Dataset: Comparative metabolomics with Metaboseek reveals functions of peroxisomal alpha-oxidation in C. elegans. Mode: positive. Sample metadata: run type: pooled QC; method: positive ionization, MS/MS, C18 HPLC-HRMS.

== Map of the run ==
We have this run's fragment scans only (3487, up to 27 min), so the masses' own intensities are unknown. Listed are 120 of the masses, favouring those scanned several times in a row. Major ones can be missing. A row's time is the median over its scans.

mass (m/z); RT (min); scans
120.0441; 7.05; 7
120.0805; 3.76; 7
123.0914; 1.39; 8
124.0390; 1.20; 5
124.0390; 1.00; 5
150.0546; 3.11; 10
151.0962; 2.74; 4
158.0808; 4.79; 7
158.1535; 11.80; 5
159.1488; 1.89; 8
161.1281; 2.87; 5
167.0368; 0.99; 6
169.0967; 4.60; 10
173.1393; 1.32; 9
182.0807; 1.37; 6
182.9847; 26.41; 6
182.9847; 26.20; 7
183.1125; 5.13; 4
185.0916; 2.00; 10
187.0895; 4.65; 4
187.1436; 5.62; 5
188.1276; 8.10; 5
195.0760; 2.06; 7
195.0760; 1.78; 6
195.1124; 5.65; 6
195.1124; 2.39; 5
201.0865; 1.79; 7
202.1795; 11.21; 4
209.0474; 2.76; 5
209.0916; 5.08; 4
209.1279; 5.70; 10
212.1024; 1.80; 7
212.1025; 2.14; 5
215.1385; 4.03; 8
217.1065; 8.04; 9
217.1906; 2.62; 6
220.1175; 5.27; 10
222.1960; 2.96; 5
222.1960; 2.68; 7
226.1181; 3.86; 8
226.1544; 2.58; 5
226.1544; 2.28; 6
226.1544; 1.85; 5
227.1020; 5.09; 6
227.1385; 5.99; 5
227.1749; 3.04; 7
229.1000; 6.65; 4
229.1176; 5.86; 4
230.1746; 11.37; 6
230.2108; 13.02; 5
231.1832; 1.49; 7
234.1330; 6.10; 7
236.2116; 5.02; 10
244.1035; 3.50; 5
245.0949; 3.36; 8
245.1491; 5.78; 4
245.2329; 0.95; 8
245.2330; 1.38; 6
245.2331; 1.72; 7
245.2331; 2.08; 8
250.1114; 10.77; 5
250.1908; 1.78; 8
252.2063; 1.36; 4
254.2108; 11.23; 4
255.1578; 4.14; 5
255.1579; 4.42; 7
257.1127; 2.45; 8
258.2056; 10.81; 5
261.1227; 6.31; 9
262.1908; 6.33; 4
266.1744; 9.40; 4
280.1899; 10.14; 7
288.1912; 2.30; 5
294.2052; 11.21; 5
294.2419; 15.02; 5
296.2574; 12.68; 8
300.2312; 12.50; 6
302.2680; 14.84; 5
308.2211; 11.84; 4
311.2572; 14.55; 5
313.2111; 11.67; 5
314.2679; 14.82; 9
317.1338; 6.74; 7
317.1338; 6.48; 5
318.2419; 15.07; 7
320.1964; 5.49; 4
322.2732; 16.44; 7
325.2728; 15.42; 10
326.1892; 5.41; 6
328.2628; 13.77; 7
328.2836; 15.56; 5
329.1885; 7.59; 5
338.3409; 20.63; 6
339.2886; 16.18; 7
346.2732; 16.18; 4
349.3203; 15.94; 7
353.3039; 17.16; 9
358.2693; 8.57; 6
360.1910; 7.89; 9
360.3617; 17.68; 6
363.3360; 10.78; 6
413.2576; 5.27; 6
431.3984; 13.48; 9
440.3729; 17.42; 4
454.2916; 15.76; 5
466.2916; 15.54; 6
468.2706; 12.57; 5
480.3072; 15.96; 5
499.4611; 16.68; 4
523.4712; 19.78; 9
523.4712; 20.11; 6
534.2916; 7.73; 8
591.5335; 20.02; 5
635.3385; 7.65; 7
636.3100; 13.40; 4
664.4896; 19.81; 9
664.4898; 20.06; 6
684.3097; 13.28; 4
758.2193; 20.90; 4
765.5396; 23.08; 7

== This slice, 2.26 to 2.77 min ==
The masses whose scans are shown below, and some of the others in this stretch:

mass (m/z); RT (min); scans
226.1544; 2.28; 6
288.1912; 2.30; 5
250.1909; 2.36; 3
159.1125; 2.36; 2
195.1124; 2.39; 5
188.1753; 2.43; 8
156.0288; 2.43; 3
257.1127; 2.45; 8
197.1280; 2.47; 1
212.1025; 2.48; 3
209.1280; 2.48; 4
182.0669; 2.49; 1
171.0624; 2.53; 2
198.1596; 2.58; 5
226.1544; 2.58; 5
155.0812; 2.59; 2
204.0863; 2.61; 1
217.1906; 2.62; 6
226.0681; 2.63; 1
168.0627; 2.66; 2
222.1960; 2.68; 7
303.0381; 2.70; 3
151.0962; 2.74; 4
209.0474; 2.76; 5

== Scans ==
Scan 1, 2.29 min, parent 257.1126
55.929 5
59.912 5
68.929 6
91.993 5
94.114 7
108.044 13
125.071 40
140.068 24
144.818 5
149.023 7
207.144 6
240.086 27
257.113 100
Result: C11H17N2O5+; most likely C11H16N2O5 as [M+H]+. No structure assigned.
Ranked candidates for C11H16N2O5 [M+H]+:
1-(beta-Ribofuranosyl)-1,4-dihydronicotinamide, NC(=O)C1=CN(C2OC(CO)C(O)C2O)C=CC1 0.34
NC(=O)C1=CC=CN(C2OC(CO)C(O)C2O)C1 0.13
NC(=O)C1=CN(C2OC(CO)C(O)C2O)CC=C1 0.09
none of these 0.44
Peaks:
m/z 257.113 precursor
m/z 240.086 C11H14NO5+ loss of NH3
m/z 149.023 C8H5O3+
m/z 125.071 C6H9N2O+
m/z 108.044 C6H6NO+

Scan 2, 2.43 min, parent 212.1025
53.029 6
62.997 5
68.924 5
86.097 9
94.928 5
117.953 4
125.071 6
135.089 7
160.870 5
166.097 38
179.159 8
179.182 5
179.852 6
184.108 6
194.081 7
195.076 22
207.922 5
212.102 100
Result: C9H14N3O3+; most likely C9H13N3O3 as [M+H]+. No structure assigned.
Peaks:
m/z 212.102 precursor
m/z 195.076 C9H11N2O3+ loss of NH3
m/z 184.108 C8H14N3O2+ loss of CO
m/z 166.097 C8H12N3O+ loss of CH2O2
m/z 125.071 C6H9N2O+ loss of C3H5NO2
m/z 86.097 C5H12N+

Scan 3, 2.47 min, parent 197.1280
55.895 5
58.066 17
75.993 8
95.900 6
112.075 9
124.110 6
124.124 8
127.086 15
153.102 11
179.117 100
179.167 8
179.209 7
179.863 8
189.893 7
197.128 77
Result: C10H17N2O2+; most likely C10H16N2O2 as [M+H]+. No structure assigned.
Peaks:
m/z 197.128 precursor
m/z 179.117 C10H15N2O+ loss of H2O
m/z 153.102 C8H13N2O+ loss of C2H4O
m/z 127.086 C6H11N2O+ loss of C4H6O
m/z 112.075 C6H10NO+ loss of C4H7NO
m/z 58.066 C3H8N+

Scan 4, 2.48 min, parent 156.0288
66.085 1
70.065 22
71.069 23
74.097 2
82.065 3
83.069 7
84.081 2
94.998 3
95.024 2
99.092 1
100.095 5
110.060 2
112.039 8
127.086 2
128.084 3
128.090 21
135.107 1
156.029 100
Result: Ion formula probably C6H6NO4+.

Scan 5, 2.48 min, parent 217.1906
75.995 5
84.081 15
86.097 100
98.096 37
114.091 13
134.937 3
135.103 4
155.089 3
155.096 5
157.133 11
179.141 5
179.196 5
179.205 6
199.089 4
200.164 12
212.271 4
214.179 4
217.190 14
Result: C11H25N2O2+; most likely C11H24N2O2 as [M+H]+. No structure assigned.
Ranked candidates for C11H24N2O2 [M+H]+:
CC(C)CC(NCCCCCN)C(=O)O (in silico) 0.06
NCCCCCNCCCCCC(=O)O (in silico) 0.05
NCCCCCNC(=O)CCCCCO (in silico) 0.03
none of these 0.86
Peaks:
m/z 217.190 precursor
m/z 200.164 C11H22NO2+ loss of NH3
m/z 157.133 C8H17N2O+ loss of C3H8O
m/z 114.091 C6H12NO+
m/z 98.096 C6H12N+
m/z 86.097 C5H12N+
m/z 84.081 C5H10N+

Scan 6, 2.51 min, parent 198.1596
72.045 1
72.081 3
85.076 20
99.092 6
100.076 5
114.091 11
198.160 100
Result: The ion is C10H20N3O+.
Peaks:
m/z 198.160 precursor
m/z 114.091 C6H12NO+ loss of C4H8N2
m/z 100.076 C5H10NO+ loss of C5H10N2
m/z 99.092 C5H11N2+ loss of C5H9NO
m/z 85.076 C4H9N2+
m/z 72.081 C4H10N+
m/z 72.045 C3H6NO+

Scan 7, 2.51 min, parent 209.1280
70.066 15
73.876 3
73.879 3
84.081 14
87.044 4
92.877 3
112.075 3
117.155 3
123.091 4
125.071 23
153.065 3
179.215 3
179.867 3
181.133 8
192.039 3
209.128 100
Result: The ion is C11H17N2O2+.
Peaks:
m/z 209.128 precursor
m/z 181.133 C10H17N2O+ loss of CO
m/z 153.065 C7H9N2O2+ loss of C4H8
m/z 125.071 C6H9N2O+ loss of C5H8O
m/z 123.091 C7H11N2+ loss of C4H6O2
m/z 112.075 C6H10NO+ loss of C5H7NO
m/z 87.044 C4H7O2+
m/z 84.081 C5H10N+
m/z 70.066 C4H8N+

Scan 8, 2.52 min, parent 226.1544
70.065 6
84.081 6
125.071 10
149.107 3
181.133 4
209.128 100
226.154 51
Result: C11H20N3O2+; most likely C11H19N3O2 as [M+H]+. No structure assigned. Likely class: Carboxylic acids and derivatives.
Ranked candidates for C11H19N3O2 [M+H]+:
NCCCCC1NC(=O)C2CCCN2C1=O 0.40
none of these 0.60
Peaks:
m/z 226.154 precursor
m/z 209.128 C11H17N2O2+ loss of NH3
m/z 181.133 C10H17N2O+ loss of CH3NO
m/z 125.071 C6H9N2O+
m/z 84.081 C5H10N+
m/z 70.065 C4H8N+

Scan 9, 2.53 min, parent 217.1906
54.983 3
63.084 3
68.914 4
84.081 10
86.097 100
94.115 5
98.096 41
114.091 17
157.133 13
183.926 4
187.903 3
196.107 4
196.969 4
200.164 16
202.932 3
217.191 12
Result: C11H25N2O2+; most likely C11H24N2O2 as [M+H]+. No structure assigned.
Ranked candidates for C11H24N2O2 [M+H]+:
CC(C)CC(NCCCCCN)C(=O)O (in silico) 0.06
NCCCCCNCCCCCC(=O)O (in silico) 0.05
NCCCCCNC(=O)CCCCCO (in silico) 0.03
none of these 0.86
Peaks:
m/z 217.191 precursor
m/z 200.164 C11H22NO2+ loss of NH3
m/z 157.133 C8H17N2O+ loss of C3H8O
m/z 114.091 C6H12NO+
m/z 98.096 C6H12N+
m/z 86.097 C5H12N+
m/z 84.081 C5H10N+

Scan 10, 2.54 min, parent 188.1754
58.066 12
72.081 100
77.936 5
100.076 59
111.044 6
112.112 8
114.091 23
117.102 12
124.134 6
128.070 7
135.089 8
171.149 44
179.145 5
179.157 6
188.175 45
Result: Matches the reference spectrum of N1-Acetylspermidine. Formula C9H21N3O, ion [M+H]+, structure C(C)(=O)NCCCNCCCCN. Compound class: Carboximidic acids and derivatives.
Peaks:
m/z 188.175 precursor
m/z 171.149 C9H19N2O+ loss of NH3
m/z 117.102 C5H13N2O+ from *NCCCNC(C)=O
m/z 114.091 C6H12NO+ loss of C3H10N2
m/z 112.112 C7H14N+ loss of C2H8N2O
m/z 100.076 C5H10NO+ from *CCCNC(C)=O
m/z 72.081 C4H10N+ from *CCCCN
m/z 58.066 C3H8N+

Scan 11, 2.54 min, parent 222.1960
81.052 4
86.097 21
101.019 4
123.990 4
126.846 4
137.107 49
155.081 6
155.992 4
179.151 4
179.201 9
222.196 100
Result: C13H24N3+; most likely C13H23N3 as [M+H]+. No structure assigned. A better scan would help confirm this.
Peaks:
m/z 222.196 precursor
m/z 137.107 C8H13N2+ loss of C5H11N
m/z 86.097 C5H12N+

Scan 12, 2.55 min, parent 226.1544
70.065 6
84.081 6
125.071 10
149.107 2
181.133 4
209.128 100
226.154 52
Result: C11H20N3O2+; most likely C11H19N3O2 as [M+H]+. No structure assigned. Likely class: Carboxylic acids and derivatives.
Ranked candidates for C11H19N3O2 [M+H]+:
NCCCCC1NC(=O)C2CCCN2C1=O 0.40
none of these 0.60
Peaks:
m/z 226.154 precursor
m/z 209.128 C11H17N2O2+ loss of NH3
m/z 125.071 C6H9N2O+
m/z 84.081 C5H10N+
m/z 70.065 C4H8N+

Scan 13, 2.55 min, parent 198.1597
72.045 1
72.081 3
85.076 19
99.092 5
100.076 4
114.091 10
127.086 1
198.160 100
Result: The ion is C10H20N3O+.
Peaks:
m/z 198.160 precursor
m/z 114.091 C6H12NO+ loss of C4H8N2
m/z 100.076 C5H10NO+ loss of C5H10N2
m/z 99.092 C5H11N2+ loss of C5H9NO
m/z 85.076 C4H9N2+
m/z 72.081 C4H10N+
m/z 72.045 C3H6NO+

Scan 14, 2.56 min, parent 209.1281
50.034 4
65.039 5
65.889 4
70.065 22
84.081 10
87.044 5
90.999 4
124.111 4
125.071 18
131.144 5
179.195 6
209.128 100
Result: The ion is C11H17N2O2+.
Peaks:
m/z 209.128 precursor
m/z 125.071 C6H9N2O+ loss of C5H8O
m/z 124.111 C8H14N+ loss of C3H3NO2
m/z 87.044 C4H7O2+
m/z 84.081 C5H10N+
m/z 70.065 C4H8N+
m/z 65.039 C5H5+

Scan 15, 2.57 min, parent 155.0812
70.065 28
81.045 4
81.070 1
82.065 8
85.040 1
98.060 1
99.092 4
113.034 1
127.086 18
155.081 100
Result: Cyclo-prolylglycine, O=C1NCC(=O)N2CCCC12 or a close isomer (C7H10N2O2, [M+H]+). Likely class: Carboxylic acids and derivatives.
Peaks:
m/z 155.081 precursor
m/z 127.086 C6H11N2O+ loss of CO
m/z 99.092 C5H11N2+ loss of C2O2
m/z 82.065 C5H8N+ loss of C2H3NO2
m/z 81.045 C4H5N2+ loss of C3H6O2
m/z 70.065 C4H8N+ loss of C3H3NO2

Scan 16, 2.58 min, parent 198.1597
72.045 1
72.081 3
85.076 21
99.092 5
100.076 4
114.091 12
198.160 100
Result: The ion is C10H20N3O+.
Peaks:
m/z 198.160 precursor
m/z 114.091 C6H12NO+ loss of C4H8N2
m/z 100.076 C5H10NO+ loss of C5H10N2
m/z 99.092 C5H11N2+ loss of C5H9NO
m/z 85.076 C4H9N2+
m/z 72.081 C4H10N+
m/z 72.045 C3H6NO+

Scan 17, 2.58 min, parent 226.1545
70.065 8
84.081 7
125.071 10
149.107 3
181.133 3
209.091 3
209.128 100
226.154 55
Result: C11H20N3O2+; most likely C11H19N3O2 as [M+H]+. No structure assigned. Likely class: Carboxylic acids and derivatives.
Ranked candidates for C11H19N3O2 [M+H]+:
NCCCCC1NC(=O)C2CCCN2C1=O 0.40
none of these 0.60
Peaks:
m/z 226.154 precursor
m/z 209.128 C11H17N2O2+ loss of NH3
m/z 125.071 C6H9N2O+
m/z 84.081 C5H10N+
m/z 70.065 C4H8N+

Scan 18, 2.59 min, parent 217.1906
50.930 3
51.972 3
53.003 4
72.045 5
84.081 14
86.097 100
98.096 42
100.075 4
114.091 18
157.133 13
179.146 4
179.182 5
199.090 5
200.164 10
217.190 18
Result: C11H25N2O2+; most likely C11H24N2O2 as [M+H]+. No structure assigned.
Ranked candidates for C11H24N2O2 [M+H]+:
CC(C)CC(NCCCCCN)C(=O)O (in silico) 0.06
NCCCCCNCCCCCC(=O)O (in silico) 0.05
NCCCCCNC(=O)CCCCCO (in silico) 0.03
none of these 0.86
Peaks:
m/z 217.190 precursor
m/z 200.164 C11H22NO2+ loss of NH3
m/z 157.133 C8H17N2O+ loss of C3H8O
m/z 114.091 C6H12NO+
m/z 98.096 C6H12N+
m/z 86.097 C5H12N+
m/z 84.081 C5H10N+
m/z 72.045 C3H6NO+

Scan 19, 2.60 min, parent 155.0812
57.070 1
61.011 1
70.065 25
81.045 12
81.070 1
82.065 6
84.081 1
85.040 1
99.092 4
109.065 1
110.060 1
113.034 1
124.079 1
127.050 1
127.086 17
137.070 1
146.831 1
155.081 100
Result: The ion is C7H11N2O2+.
Peaks:
m/z 155.081 precursor
m/z 127.086 C6H11N2O+ loss of CO
m/z 99.092 C5H11N2+ loss of C2O2
m/z 84.081 C5H10N+ loss of C2HNO2
m/z 82.065 C5H8N+ loss of C2H3NO2
m/z 81.070 C6H9+ loss of CH2N2O2
m/z 81.045 C4H5N2+ loss of C3H6O2
m/z 70.065 C4H8N+ loss of C3H3NO2

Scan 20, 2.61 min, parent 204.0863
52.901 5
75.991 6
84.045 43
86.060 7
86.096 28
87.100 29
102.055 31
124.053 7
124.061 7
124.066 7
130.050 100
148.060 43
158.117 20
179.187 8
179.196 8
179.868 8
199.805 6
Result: C8H14NO5+; most likely C8H13NO5 as [M+H]+. No structure assigned. Likely class: Carboxylic acids and derivatives.
Ranked candidates for C8H13NO5 [M+H]+:
2-(propanoylamino)pentanedioic acid, CCC(=O)NC(CCC(=O)O)C(=O)O 0.34
none of these 0.66
Peaks:
m/z 148.060 C5H10NO4+ loss of C3H4O
m/z 130.050 C5H8NO3+ loss of C3H6O2
m/z 124.061 C3H10NO4+ loss of C5H4O
m/z 102.055 C4H8NO2+
m/z 86.096 C5H12N+
m/z 86.060 C4H8NO+
m/z 84.045 C4H6NO+

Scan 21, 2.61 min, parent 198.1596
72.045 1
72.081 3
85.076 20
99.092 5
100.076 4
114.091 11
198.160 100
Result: The ion is C10H20N3O+.
Peaks:
m/z 198.160 precursor
m/z 114.091 C6H12NO+ loss of C4H8N2
m/z 100.076 C5H10NO+ loss of C5H10N2
m/z 99.092 C5H11N2+ loss of C5H9NO
m/z 85.076 C4H9N2+
m/z 72.081 C4H10N+
m/z 72.045 C3H6NO+

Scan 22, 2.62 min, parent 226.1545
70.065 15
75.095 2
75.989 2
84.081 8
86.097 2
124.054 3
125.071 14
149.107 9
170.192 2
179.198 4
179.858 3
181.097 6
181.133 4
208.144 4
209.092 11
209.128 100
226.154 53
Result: C11H20N3O2+; most likely C11H19N3O2 as [M+H]+. No structure assigned. Likely class: Carboxylic acids and derivatives.
Ranked candidates for C11H19N3O2 [M+H]+:
NCCCCC1NC(=O)C2CCCN2C1=O 0.40
none of these 0.60
Peaks:
m/z 226.154 precursor
m/z 209.128 C11H17N2O2+ loss of NH3
m/z 181.133 C10H17N2O+ loss of CH3NO
m/z 181.097 C9H13N2O2+ loss of C2H7N
m/z 149.107 C9H13N2+ loss of C2H7NO2
m/z 125.071 C6H9N2O+
m/z 84.081 C5H10N+
m/z 70.065 C4H8N+

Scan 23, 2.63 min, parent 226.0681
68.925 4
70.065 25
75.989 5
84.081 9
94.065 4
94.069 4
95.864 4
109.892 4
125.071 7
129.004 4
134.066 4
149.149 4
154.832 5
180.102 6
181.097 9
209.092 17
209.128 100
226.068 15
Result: Comes out with scan 20, and the two masses fit one molecule, C8H13NO5, as [M+H]+ there and [M+Na]+ here. That would make the ion C8H13NNaO5+.

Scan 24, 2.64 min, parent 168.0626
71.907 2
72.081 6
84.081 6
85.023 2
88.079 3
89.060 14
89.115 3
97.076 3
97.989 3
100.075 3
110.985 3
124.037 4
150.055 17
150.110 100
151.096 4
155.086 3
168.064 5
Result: Low-mass fragments fit 89.060 C4H9O2+, 84.081 C5H10N+, 72.081 C4H10N+.

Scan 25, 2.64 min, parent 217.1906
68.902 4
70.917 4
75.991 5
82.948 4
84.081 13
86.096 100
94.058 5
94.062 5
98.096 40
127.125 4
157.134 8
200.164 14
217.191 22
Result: C11H25N2O2+; most likely C11H24N2O2 as [M+H]+. No structure assigned.
Ranked candidates for C11H24N2O2 [M+H]+:
CC(C)CC(NCCCCCN)C(=O)O (in silico) 0.06
NCCCCCNCCCCCC(=O)O (in silico) 0.05
NCCCCCNC(=O)CCCCCO (in silico) 0.03
none of these 0.86
Peaks:
m/z 217.191 precursor
m/z 200.164 C11H22NO2+ loss of NH3
m/z 157.134 C8H17N2O+ loss of C3H8O
m/z 98.096 C6H12N+
m/z 86.096 C5H12N+
m/z 84.081 C5H10N+

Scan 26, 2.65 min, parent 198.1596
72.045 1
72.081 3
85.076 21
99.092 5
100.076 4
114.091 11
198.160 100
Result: The ion is C10H20N3O+.
Peaks:
m/z 198.160 precursor
m/z 114.091 C6H12NO+ loss of C4H8N2
m/z 100.076 C5H10NO+ loss of C5H10N2
m/z 99.092 C5H11N2+ loss of C5H9NO
m/z 85.076 C4H9N2+
m/z 72.081 C4H10N+
m/z 72.045 C3H6NO+

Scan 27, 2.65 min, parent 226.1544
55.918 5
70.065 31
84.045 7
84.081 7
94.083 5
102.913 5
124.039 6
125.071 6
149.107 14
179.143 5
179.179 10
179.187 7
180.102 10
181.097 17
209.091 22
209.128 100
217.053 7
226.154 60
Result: The ion is C11H20N3O2+.
Ranked candidates for C11H19N3O2 [M+H]+:
NCCCCC1NC(=O)C2CCCN2C1=O 0.17
none of these 0.83
Peaks:
m/z 226.154 precursor
m/z 209.128 C11H17N2O2+ loss of NH3
m/z 181.097 C9H13N2O2+ loss of C2H7N
m/z 180.102 C10H14NO2+ loss of CH6N2
m/z 149.107 C9H13N2+ loss of C2H7NO2
m/z 125.071 C6H9N2O+
m/z 124.039 C6H6NO2+
m/z 84.081 C5H10N+
m/z 84.045 C4H6NO+
m/z 70.065 C4H8N+

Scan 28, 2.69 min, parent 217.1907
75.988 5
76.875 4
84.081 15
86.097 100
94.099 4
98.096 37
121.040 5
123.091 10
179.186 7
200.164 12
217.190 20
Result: C11H25N2O2+; most likely C11H24N2O2 as [M+H]+. No structure assigned.
Ranked candidates for C11H24N2O2 [M+H]+:
CC(C)CC(NCCCCCN)C(=O)O (in silico) 0.06
NCCCCCNCCCCCC(=O)O (in silico) 0.05
NCCCCCNC(=O)CCCCCO (in silico) 0.03
none of these 0.86
Peaks:
m/z 217.190 precursor
m/z 200.164 C11H22NO2+ loss of NH3
m/z 98.096 C6H12N+
m/z 86.097 C5H12N+
m/z 84.081 C5H10N+

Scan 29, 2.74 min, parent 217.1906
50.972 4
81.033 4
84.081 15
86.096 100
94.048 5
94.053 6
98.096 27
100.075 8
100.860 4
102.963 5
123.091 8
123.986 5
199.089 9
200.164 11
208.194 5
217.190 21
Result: C11H25N2O2+; most likely C11H24N2O2 as [M+H]+. No structure assigned.
Ranked candidates for C11H24N2O2 [M+H]+:
CC(C)CC(NCCCCCN)C(=O)O (in silico) 0.06
NCCCCCNCCCCCC(=O)O (in silico) 0.05
NCCCCCNC(=O)CCCCCO (in silico) 0.03
none of these 0.86
Peaks:
m/z 217.190 precursor
m/z 200.164 C11H22NO2+ loss of NH3
m/z 100.075 C5H10NO+
m/z 98.096 C6H12N+
m/z 86.096 C5H12N+
m/z 84.081 C5H10N+
m/z 81.033 C5H5O+

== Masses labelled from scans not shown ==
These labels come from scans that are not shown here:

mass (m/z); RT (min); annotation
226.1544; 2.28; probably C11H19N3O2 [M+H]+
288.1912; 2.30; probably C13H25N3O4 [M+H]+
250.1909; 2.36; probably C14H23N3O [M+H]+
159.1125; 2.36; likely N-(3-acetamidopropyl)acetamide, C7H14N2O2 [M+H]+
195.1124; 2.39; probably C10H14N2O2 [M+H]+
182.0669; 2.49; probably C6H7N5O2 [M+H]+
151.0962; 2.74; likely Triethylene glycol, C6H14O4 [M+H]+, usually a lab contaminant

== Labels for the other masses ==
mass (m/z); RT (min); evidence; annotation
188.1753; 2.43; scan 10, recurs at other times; putatively N1-Acetylspermidine, C9H21N3O [M+H]+ (perhaps background, or a peak's tail)
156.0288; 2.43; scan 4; tentatively C6H6NO4+
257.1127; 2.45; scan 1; probably C11H16N2O5 [M+H]+
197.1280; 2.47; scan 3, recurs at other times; probably C10H16N2O2 [M+H]+ (perhaps background, or a peak's tail)
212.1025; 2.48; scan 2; probably C9H13N3O3 [M+H]+
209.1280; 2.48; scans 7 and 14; C11H17N2O2+
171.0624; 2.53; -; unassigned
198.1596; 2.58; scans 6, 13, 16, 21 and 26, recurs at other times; C10H20N3O+ (perhaps background, or a peak's tail)
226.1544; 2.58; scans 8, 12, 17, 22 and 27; probably C11H19N3O2 [M+H]+
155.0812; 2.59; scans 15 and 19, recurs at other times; Cyclo-prolylglycine or an isomer, C7H10N2O2 [M+H]+ (perhaps background, or a peak's tail)
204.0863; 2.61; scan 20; probably C8H13NO5 [M+H]+
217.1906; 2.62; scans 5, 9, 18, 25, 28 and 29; probably C11H24N2O2 [M+H]+
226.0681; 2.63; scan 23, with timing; probably [M+Na]+ of the molecule that gives 204.0863 (C8H13NO5)
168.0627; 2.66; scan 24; unassigned
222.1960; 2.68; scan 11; probably C13H23N3 [M+H]+
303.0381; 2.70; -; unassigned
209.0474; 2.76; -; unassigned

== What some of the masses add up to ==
- At 2.61 min, 2 masses probably come from one molecule, C8H13NO5: 204.0863 [M+H]+ and 226.0681 [M+Na]+.